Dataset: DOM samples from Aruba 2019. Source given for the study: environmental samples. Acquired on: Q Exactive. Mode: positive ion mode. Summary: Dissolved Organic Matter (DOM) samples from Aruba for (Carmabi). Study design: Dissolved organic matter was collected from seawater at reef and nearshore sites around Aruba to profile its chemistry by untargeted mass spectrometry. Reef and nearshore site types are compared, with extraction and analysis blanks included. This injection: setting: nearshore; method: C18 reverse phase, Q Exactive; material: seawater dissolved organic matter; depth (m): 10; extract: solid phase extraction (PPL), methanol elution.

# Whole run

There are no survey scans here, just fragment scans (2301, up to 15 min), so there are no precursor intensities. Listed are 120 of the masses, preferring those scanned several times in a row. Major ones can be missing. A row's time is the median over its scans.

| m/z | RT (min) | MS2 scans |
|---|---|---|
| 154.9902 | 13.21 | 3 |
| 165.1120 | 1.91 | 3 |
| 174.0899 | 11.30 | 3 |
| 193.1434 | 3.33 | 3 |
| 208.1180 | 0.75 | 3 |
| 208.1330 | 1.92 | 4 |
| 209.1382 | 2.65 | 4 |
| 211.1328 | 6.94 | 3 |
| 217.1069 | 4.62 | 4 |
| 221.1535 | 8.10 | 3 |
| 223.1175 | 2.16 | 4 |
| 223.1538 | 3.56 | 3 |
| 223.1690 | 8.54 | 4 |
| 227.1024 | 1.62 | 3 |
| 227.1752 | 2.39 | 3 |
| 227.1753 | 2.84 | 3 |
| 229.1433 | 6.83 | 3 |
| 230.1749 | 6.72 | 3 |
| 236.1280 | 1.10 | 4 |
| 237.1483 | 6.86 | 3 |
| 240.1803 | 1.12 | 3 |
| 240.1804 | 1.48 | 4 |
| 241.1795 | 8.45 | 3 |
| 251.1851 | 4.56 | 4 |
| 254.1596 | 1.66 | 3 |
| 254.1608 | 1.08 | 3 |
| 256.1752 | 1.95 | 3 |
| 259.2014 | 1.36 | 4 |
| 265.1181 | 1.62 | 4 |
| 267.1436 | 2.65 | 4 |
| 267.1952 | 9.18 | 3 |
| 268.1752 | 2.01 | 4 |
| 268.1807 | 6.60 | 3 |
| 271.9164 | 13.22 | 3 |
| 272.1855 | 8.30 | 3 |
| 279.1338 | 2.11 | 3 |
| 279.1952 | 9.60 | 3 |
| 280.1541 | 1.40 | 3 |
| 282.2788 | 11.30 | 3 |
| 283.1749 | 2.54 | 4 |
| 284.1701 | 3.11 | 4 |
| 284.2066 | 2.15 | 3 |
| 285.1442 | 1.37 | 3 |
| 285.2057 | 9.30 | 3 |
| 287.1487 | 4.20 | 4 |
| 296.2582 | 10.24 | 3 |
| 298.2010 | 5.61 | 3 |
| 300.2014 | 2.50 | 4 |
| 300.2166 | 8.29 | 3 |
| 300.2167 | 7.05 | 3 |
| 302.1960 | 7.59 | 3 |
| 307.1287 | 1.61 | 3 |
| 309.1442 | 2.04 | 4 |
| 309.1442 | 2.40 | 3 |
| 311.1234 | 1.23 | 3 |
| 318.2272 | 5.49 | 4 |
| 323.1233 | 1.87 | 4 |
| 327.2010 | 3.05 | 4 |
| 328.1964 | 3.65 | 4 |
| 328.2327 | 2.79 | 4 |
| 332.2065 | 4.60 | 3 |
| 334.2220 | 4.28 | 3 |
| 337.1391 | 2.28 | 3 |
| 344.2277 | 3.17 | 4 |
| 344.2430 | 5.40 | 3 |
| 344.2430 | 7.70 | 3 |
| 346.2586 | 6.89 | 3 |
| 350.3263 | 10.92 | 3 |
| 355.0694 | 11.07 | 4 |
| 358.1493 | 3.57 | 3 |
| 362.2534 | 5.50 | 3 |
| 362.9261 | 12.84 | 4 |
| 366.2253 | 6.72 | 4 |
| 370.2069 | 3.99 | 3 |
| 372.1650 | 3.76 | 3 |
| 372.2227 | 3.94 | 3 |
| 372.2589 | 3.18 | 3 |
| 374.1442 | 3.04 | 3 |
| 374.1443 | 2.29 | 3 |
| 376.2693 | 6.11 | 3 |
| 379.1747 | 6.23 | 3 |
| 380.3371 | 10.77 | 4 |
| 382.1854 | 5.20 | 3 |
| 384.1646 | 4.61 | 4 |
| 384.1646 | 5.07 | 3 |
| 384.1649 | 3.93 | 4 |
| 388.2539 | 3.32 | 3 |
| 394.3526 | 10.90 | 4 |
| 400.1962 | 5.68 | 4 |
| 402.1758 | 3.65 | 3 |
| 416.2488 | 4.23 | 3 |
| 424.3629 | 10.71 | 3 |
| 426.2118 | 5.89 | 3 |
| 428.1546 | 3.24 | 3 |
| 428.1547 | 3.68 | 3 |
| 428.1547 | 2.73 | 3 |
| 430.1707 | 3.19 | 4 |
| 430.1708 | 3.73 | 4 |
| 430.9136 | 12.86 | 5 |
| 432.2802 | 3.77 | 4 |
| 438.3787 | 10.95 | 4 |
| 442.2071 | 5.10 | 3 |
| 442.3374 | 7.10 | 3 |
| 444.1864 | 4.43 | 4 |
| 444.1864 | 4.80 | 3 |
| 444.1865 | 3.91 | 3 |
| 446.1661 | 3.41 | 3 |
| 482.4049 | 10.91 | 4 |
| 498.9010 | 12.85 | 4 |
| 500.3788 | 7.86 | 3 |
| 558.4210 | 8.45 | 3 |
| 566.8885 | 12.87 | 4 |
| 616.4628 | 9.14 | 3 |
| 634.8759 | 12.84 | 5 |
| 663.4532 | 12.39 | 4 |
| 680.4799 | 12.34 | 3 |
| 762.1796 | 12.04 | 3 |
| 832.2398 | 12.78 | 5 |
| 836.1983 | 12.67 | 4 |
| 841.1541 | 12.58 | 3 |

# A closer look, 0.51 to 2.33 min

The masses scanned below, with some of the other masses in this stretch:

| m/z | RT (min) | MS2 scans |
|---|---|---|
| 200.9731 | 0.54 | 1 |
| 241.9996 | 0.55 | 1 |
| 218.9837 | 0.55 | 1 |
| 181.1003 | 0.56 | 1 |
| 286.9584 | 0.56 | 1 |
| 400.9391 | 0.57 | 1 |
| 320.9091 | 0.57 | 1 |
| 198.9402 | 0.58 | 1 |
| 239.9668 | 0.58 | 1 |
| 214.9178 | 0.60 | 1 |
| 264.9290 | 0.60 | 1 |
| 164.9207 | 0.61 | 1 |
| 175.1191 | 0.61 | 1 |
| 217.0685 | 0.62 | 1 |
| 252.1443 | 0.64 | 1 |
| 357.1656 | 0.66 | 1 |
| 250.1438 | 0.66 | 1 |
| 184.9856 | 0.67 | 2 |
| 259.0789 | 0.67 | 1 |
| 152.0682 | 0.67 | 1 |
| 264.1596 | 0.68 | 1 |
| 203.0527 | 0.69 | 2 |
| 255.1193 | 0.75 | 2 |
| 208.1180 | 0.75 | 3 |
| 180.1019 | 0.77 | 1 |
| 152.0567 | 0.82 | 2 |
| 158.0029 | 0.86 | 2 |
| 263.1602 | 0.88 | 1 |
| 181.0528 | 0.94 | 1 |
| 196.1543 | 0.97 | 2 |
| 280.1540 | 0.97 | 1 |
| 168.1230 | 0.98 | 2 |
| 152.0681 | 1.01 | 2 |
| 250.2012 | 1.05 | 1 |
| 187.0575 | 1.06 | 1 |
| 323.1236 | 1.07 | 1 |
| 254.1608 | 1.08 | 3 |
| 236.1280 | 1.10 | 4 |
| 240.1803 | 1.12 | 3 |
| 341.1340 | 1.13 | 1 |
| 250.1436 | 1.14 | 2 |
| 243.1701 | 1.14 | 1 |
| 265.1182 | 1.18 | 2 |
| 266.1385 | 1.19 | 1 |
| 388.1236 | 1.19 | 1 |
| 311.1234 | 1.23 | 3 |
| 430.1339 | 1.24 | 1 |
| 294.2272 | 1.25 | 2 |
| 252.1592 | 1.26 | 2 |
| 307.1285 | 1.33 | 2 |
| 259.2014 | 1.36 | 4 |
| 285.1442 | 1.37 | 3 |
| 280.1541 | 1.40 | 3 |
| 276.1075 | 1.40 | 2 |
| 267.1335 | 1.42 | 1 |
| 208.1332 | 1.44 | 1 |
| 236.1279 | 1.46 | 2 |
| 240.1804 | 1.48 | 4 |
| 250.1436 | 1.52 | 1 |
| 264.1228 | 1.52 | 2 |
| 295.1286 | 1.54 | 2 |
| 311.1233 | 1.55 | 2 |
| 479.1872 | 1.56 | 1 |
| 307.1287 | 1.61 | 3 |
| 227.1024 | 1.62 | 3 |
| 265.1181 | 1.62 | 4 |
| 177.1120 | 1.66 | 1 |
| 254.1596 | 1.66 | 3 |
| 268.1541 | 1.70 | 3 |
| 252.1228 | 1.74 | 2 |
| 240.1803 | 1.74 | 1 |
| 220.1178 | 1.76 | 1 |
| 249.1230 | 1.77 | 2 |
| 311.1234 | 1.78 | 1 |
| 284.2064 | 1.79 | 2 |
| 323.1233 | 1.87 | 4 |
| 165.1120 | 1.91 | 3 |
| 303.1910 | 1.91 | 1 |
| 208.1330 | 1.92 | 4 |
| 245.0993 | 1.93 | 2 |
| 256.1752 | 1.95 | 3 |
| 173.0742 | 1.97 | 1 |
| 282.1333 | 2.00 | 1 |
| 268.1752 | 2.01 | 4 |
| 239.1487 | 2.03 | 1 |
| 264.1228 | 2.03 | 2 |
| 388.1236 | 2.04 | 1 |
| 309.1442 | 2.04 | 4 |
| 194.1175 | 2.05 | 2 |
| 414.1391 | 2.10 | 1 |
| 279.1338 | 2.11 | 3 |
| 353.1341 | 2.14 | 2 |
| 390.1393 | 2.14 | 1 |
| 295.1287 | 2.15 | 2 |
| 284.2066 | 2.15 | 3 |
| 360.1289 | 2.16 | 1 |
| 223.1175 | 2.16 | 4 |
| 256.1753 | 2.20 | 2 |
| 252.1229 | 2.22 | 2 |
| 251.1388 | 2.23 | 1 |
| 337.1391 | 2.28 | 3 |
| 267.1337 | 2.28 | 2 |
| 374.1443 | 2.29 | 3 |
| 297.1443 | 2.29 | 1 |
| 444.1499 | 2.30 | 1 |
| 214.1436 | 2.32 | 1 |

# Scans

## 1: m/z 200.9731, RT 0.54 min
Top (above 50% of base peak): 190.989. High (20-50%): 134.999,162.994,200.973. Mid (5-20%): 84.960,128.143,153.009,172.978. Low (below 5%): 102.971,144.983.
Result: Probably not a sample metabolite as such: calcium adduct ion, CaC8H3NO3+. Estimated probability 0.93.

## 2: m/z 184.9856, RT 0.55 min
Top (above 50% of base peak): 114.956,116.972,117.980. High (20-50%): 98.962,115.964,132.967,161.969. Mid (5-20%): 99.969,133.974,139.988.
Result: Likely inorganic or metal-containing ion. Estimated probability 0.80.

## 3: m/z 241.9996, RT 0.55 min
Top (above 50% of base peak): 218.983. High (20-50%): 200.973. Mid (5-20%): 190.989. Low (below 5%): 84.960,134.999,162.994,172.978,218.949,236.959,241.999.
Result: Likely inorganic or metal-containing ion. Estimated probability 0.80.

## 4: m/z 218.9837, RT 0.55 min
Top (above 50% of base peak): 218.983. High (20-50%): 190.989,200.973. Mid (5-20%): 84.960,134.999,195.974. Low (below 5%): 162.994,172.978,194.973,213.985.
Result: Likely inorganic or metal-containing ion. Estimated probability 0.80.

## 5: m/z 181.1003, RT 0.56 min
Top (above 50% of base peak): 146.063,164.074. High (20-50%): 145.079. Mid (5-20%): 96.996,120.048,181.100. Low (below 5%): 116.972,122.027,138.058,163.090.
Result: Likely formula C6H16N2O2S ([M+H]+, ion C6H17N2O2S+). Estimated probability 0.77.
Assigned peaks: 181.100 C6H17N2O2S+ precursor; 164.074 C6H14NO2S+; 146.063 C6H12NOS+; 145.079 C6H13N2S+; 138.058 C4H12NO2S+; 120.048 C4H10NOS+

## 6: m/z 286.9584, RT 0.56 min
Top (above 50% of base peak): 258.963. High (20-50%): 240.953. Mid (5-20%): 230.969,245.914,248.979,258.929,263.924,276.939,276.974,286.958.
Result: Likely inorganic or metal-containing ion. Estimated probability 0.80.

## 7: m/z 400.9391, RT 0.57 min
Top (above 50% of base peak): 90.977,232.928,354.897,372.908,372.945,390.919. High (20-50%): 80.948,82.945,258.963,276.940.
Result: Likely inorganic or metal-containing ion. Estimated probability 0.80.

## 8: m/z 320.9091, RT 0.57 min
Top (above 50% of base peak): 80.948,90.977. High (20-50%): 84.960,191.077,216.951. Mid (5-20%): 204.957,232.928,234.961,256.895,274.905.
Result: Likely inorganic or metal-containing ion. Estimated probability 0.65.

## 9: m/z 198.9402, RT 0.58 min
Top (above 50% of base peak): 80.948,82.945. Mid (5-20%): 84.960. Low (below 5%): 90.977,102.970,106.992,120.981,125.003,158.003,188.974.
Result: Likely inorganic or metal-containing ion. Estimated probability 0.80.

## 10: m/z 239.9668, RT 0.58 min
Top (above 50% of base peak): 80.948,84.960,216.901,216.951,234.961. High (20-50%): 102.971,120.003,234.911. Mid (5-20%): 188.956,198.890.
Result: Likely inorganic or metal-containing ion. Estimated probability 0.80.

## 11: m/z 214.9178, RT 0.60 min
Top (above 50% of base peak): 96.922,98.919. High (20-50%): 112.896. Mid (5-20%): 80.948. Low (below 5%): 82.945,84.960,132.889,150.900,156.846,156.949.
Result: Likely inorganic or metal-containing ion. Estimated probability 0.80.

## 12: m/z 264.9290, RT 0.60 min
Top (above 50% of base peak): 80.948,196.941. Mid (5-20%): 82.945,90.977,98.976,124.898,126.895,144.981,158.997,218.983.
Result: Likely inorganic or metal-containing ion. Estimated probability 0.80.

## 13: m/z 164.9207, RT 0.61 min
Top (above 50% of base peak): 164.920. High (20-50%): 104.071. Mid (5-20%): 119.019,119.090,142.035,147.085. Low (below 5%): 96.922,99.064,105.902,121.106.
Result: Unknown.

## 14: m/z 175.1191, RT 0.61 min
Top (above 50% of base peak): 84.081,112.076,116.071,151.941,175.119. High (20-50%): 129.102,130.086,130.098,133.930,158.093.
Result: Likely formula C6H14N4O2 ([M+H]+, ion C6H15N4O2+).

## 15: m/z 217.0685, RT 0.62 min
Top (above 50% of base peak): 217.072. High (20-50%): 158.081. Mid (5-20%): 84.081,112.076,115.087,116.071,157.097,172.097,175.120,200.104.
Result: Likely inorganic or metal-containing ion. This scan alone may not settle the call. Estimated probability 0.78.

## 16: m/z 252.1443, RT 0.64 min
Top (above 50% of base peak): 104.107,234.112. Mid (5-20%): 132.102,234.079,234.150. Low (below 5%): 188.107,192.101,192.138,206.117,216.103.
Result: Fragments with one fitting formula: 132.102 C6H14NO2+, 104.107 C5H14NO+. Often a marker: 104.107 (choline); isomers are possible.

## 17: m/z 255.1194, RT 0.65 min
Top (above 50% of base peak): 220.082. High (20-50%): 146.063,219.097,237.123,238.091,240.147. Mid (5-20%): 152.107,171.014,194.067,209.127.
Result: Losses from the precursor: H2O + NH3 to 220.082.

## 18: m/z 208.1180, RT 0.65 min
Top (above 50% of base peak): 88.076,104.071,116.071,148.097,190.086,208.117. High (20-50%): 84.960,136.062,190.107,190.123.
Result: Likely formula C8H17NO5 ([M+H]+, ion C8H18NO5+). Estimated probability 0.82. Likely class: Carboxylic acids and derivatives.
Assigned peaks: 208.117 C8H18NO5+ precursor; 148.097 C6H14NO3+; 116.071 C5H10NO2+; 104.071 C4H10NO2+; 88.076 C4H10NO+

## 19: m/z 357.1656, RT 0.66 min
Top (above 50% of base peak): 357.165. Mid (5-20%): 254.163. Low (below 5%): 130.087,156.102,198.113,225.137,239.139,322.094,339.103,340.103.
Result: Candidate ion formulas, none certain: C16H25N2O7+ 0.85. If right, neutral C16H24N2O7, [M+H]+. Assuming C16H25N2O7+: assigned ions: 239.139 C12H19N2O3+, 198.113 C10H16NO3+, 156.102 C8H14NO2+, 130.087 C6H12NO2+.

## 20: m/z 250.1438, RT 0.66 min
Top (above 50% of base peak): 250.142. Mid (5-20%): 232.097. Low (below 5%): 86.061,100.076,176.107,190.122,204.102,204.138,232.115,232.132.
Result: Losses from the precursor: CH2O2 to 204.138, C2H6O to 204.102. Fragments with one fitting formula: 100.076 C5H10NO+, 86.061 C4H8NO+.

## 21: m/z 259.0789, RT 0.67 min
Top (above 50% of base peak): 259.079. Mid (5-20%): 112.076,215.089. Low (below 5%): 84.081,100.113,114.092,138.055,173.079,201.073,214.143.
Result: Losses from the precursor: CO2 to 215.089, C3H2O3 to 173.079. Fragments with one fitting formula: 138.055 C7H8NO2+, 112.076 C6H10NO+, 84.081 C5H10N+.

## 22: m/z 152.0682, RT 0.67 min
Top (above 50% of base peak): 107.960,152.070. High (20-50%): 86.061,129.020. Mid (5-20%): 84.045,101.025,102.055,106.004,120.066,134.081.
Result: Fragments with one fitting formula: 102.055 C4H8NO2+, 86.061 C4H8NO+, 84.045 C4H6NO+. Often a marker: 84.045 (glutamate or glutamine fragment); isomers are possible.

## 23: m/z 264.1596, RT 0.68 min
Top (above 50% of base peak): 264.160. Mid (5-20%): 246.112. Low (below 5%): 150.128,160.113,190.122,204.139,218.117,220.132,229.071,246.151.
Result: Ion formula C15H22NO3+; adduct and structure open. Estimated probability 0.95.
Assigned peaks: 264.160 C15H22NO3+ precursor; 204.139 C13H18NO+; 190.122 C12H16NO+; 160.113 C11H14N+; 150.128 C10H16N+

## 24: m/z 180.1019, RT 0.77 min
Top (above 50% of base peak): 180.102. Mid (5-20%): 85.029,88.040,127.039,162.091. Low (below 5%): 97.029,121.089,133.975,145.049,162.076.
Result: Losses from the precursor: H2O to 162.091. Fragments with one fitting formula: 162.091 C10H12NO+, 97.029 C5H5O2+.

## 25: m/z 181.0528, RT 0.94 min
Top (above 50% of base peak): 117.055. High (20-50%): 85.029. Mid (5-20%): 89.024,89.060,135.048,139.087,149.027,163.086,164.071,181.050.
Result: Likely formula C6H12O4S ([M+H]+, ion C6H13O4S+). Estimated probability 0.90.
Assigned peaks: 149.027 C5H9O3S+; 135.048 C5H11O2S+; 117.055 C5H9O3+; 89.060 C4H9O2+; 89.024 C3H5O3+; 85.029 C4H5O2+

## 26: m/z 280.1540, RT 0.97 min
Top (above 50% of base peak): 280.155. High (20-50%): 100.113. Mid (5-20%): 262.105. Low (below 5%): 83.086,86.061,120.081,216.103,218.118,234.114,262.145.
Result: Ion formula C15H22NO4+; adduct and structure open. Estimated probability 1.00.
Assigned peaks: 280.155 C15H22NO4+ precursor; 218.118 C13H16NO2+; 216.103 C13H14NO2+; 120.081 C8H10N+; 100.113 C6H14N+; 86.061 C4H8NO+; 83.086 C6H11+

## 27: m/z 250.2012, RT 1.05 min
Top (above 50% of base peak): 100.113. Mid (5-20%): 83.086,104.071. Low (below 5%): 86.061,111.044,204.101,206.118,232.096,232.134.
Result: Ion formula C12H28NO4+; adduct and structure open. Estimated probability 1.00. Likely class: Organooxygen compounds.
Assigned peaks: 104.071 C4H10NO2+; 100.113 C6H14N+; 83.086 C6H11+

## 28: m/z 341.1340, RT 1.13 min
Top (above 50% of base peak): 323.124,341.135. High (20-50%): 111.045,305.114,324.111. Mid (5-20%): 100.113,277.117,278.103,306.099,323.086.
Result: Likely formula C15H20N2O7 ([M+H]+, ion C15H21N2O7+). Estimated probability 0.84.
Assigned peaks: 341.135 C15H21N2O7+ precursor; 323.124 C15H19N2O6+; 305.114 C15H17N2O5+; 278.103 C14H16NO5+; 111.045 C6H7O2+; 100.113 C6H14N+

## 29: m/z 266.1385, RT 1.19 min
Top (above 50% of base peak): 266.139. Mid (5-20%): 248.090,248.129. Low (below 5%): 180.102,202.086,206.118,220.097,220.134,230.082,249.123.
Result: Ion formula C14H20NO4+; adduct and structure open. Estimated probability 0.99.
Assigned peaks: 266.139 C14H20NO4+ precursor; 248.129 C14H18NO3+; 220.134 C13H18NO2+; 220.097 C12H14NO3+; 206.118 C12H16NO2+; 202.086 C12H12NO2+; 180.102 C10H14NO2+

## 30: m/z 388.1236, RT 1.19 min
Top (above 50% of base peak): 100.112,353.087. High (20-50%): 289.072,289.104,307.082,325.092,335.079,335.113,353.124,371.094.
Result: Ion formula C16H22NO10+; adduct and structure open. Estimated probability 0.99.
Assigned peaks: 353.087 C16H17O9+; 325.092 C15H17O8+; 307.082 C15H15O7+; 289.072 C15H13O6+

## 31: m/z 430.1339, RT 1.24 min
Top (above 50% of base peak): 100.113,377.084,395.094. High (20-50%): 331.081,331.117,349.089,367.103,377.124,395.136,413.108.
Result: Ion formula C18H24NO11+; adduct and structure open. Estimated probability 0.99.
Assigned peaks: 413.108 C18H21O11+; 367.103 C17H19O9+; 331.081 C17H15O7+

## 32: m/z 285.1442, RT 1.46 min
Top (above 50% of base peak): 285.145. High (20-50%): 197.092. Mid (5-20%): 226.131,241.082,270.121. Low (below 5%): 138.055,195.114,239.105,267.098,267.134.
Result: C13H20N2O5, [M+H]+: Palythene or an isomer (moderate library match). CC=CNC1=C(OC)C(=NCC(=O)O)CC(O)(CO)C1 Ambiguous: CCC=NC1=C(OC)C(=NCC(=O)O)CC(O)(CO)C1 fits too.
Assigned peaks: 285.145 C13H21N2O5+ precursor; 270.121 C12H18N2O5+•; 267.134 C13H19N2O4+; 241.082 C10H13N2O5+; 226.131 C11H18N2O3+•; 197.092 C9H13N2O3+; 195.114 C10H15N2O2+; 138.055 C7H8NO2+

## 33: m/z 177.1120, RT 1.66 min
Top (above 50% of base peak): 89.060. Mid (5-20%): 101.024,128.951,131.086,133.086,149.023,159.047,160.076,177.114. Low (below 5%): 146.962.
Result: Ion formula C8H17O4+; adduct and structure open. Estimated probability 1.00.
Assigned peaks: 177.114 C8H17O4+ precursor; 133.086 C6H13O3+; 89.060 C4H9O2+

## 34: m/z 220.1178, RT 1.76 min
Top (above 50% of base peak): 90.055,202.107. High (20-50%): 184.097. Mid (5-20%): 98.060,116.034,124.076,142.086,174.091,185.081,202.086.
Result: Ion formula C9H18NO5+; adduct and structure open. Estimated probability 1.00.
Assigned peaks: 202.107 C9H16NO4+; 185.081 C9H13O4+; 184.097 C9H14NO3+; 142.086 C7H12NO2+; 124.076 C7H10NO+; 116.034 C4H6NO3+; 98.060 C5H8NO+; 90.055 C3H8NO2+

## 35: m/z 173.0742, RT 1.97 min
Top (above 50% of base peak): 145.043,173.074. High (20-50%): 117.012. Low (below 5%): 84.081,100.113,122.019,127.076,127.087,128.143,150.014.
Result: Likely formula C7H12N2OS ([M+H]+, ion C7H13N2OS+). Estimated probability 0.93.
Assigned peaks: 173.074 C7H13N2OS+ precursor; 145.043 C5H9N2OS+; 117.012 C3H5N2OS+

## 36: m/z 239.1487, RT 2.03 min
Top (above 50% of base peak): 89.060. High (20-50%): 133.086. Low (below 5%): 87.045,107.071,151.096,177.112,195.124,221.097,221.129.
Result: Ion formula C10H23O6+; adduct and structure open. Estimated probability 1.00.
Assigned peaks: 133.086 C6H13O3+; 89.060 C4H9O2+

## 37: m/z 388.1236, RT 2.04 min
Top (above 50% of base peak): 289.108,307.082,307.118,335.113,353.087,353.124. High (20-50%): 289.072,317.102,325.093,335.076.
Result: Likely formula C16H18O10 ([M+NH4]+, ion C16H22NO10+). Estimated probability 0.93.
Assigned peaks: 353.087 C16H17O9+; 325.093 C15H17O8+; 307.082 C15H15O7+; 289.072 C15H13O6+

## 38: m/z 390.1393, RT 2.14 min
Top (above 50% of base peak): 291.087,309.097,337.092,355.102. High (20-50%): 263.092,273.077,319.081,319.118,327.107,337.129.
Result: Likely formula C16H20O10 ([M+NH4]+, ion C16H24NO10+). Estimated probability 0.97.
Assigned peaks: 355.102 C16H19O9+; 337.092 C16H17O8+; 327.107 C15H19O8+; 319.081 C16H15O7+; 309.097 C15H17O7+; 291.087 C15H15O6+; 273.077 C15H13O5+; 263.092 C14H15O5+

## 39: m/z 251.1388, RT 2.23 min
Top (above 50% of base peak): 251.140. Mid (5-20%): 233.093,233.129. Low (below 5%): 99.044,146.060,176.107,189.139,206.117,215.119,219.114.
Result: Ion formula C13H19N2O3+; adduct and structure open. Estimated probability 0.99.
Assigned peaks: 251.140 C13H19N2O3+ precursor; 233.129 C13H17N2O2+; 219.114 C12H15N2O2+; 215.119 C13H15N2O+; 189.139 C12H17N2+; 176.107 C11H14NO+; 146.060 C9H8NO+; 99.044 C5H7O2+

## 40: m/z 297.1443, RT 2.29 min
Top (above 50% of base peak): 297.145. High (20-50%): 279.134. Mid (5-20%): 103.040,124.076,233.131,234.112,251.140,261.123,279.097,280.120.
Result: Ion formula C14H21N2O5+; adduct and structure open. Estimated probability 0.99.
Assigned peaks: 297.145 C14H21N2O5+ precursor; 279.134 C14H19N2O4+; 261.123 C14H17N2O3+; 251.140 C13H19N2O3+; 234.112 C13H16NO3+; 124.076 C7H10NO+; 103.040 C4H7O3+

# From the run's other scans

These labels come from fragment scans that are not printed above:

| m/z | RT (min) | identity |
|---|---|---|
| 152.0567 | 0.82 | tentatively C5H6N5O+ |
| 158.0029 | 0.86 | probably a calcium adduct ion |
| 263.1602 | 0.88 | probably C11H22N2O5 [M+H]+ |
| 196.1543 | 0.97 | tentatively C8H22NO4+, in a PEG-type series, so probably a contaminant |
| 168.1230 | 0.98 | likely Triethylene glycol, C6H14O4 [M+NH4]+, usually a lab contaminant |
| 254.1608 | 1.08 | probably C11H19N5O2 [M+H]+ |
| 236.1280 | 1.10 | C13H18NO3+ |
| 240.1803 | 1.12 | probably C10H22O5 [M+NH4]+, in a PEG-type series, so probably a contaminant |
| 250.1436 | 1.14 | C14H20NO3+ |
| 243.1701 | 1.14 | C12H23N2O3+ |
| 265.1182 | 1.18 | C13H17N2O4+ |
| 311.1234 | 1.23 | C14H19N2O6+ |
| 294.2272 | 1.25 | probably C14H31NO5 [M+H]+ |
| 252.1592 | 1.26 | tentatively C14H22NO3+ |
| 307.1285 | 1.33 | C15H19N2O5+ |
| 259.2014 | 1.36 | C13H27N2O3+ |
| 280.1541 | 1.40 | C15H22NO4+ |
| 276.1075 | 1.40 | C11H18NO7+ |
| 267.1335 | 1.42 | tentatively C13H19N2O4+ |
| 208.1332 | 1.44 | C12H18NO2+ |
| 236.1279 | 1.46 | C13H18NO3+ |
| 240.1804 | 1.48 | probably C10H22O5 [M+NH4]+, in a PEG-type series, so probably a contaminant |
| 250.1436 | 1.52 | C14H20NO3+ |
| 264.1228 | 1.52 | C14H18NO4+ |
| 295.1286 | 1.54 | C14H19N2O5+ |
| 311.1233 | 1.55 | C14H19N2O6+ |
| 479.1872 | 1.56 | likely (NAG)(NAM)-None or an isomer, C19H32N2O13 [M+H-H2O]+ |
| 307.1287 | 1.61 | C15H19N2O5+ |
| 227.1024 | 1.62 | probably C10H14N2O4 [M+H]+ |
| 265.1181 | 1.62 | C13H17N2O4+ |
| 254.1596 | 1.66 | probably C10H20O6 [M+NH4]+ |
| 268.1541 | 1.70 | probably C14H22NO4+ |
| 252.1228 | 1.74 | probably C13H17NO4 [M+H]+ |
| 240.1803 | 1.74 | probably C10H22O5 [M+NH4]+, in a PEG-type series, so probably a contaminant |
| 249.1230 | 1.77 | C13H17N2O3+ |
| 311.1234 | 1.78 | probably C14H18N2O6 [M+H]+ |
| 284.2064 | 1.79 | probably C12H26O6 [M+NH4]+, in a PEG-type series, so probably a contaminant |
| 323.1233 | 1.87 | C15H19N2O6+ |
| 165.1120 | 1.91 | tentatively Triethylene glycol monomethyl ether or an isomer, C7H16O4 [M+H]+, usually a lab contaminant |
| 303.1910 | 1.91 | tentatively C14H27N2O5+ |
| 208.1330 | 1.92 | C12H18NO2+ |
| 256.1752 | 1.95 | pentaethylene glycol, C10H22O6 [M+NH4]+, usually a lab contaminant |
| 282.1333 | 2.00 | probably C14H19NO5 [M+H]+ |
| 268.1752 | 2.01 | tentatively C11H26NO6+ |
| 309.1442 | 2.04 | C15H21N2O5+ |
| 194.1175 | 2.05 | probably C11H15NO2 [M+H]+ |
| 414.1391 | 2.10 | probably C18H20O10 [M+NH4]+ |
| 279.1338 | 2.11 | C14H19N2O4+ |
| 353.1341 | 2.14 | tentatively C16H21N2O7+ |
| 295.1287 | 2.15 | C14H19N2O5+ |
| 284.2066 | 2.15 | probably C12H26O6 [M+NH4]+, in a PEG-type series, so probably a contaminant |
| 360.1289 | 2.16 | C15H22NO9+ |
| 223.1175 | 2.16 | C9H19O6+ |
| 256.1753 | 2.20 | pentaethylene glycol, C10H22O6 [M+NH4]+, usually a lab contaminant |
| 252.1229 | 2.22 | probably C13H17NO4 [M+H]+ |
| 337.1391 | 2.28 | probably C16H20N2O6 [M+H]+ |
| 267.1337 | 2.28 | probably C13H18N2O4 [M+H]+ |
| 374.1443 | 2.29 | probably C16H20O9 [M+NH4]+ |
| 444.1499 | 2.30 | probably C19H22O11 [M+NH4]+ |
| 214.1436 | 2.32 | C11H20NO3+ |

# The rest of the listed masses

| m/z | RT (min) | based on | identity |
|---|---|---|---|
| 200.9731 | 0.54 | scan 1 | probably a calcium adduct ion |
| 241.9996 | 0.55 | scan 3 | probably an inorganic or metal-containing ion |
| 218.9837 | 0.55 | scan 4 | probably an inorganic or metal-containing ion |
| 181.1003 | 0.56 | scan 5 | probably C6H16N2O2S [M+H]+ |
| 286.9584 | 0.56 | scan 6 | probably an inorganic or metal-containing ion |
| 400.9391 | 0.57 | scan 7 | probably an inorganic or metal-containing ion |
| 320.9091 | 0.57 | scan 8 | probably an inorganic or metal-containing ion |
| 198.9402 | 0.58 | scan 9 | probably an inorganic or metal-containing ion |
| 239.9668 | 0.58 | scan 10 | probably an inorganic or metal-containing ion |
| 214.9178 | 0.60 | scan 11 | probably an inorganic or metal-containing ion |
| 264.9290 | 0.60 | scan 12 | probably an inorganic or metal-containing ion |
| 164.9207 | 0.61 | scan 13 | unassigned |
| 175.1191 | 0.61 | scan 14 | probably C6H14N4O2 [M+H]+ |
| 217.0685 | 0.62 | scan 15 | probably an inorganic or metal-containing ion |
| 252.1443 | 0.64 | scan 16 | unassigned |
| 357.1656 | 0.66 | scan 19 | unassigned |
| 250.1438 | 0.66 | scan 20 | unassigned |
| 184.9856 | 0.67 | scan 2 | probably an inorganic or metal-containing ion |
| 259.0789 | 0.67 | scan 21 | unassigned |
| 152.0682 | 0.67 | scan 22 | unassigned |
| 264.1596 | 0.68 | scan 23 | C15H22NO3+ |
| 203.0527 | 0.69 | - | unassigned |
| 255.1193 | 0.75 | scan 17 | unassigned |
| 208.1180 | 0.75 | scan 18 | probably C8H17NO5 [M+H]+ |
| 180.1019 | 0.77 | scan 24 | unassigned |
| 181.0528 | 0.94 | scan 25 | probably C6H12O4S [M+H]+ |
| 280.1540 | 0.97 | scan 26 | C15H22NO4+ |
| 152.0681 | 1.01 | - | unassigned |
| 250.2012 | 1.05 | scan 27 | C12H28NO4+ |
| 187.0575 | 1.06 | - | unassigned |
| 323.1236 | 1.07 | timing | probably [M+H-H2O]+ of the molecule that gives 341.1340 (C15H20N2O7) |
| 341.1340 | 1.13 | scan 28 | probably C15H20N2O7 [M+H]+ |
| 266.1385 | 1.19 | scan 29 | C14H20NO4+ |
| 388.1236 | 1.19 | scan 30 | C16H22NO10+ |
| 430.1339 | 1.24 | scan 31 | C18H24NO11+ |
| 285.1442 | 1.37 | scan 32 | tentatively Palythene or an isomer, C13H20N2O5 [M+H]+ |
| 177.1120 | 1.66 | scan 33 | C8H17O4+ |
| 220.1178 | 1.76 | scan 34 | C9H18NO5+ |
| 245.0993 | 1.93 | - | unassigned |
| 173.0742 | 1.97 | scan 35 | probably C7H12N2OS [M+H]+ |
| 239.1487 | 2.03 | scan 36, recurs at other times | C10H23O6+ (perhaps background, or a peak's tail) |
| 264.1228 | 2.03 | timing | probably [M+H-H2O]+ of the molecule that gives 282.1333 (C14H19NO5) |
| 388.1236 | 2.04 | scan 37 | probably C16H18O10 [M+NH4]+ |
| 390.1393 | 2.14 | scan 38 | probably C16H20O10 [M+NH4]+ |
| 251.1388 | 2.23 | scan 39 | C13H19N2O3+ |
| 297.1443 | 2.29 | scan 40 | C14H21N2O5+ |

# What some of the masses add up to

- At 1.13 min, 2 masses probably come from one molecule, C15H20N2O7: 341.1340 [M+H]+ and 323.1236 [M+H-H2O]+.
- At 2.00 min, 2 masses probably come from one molecule, C14H19NO5: 282.1333 [M+H]+ and 264.1228 [M+H-H2O]+.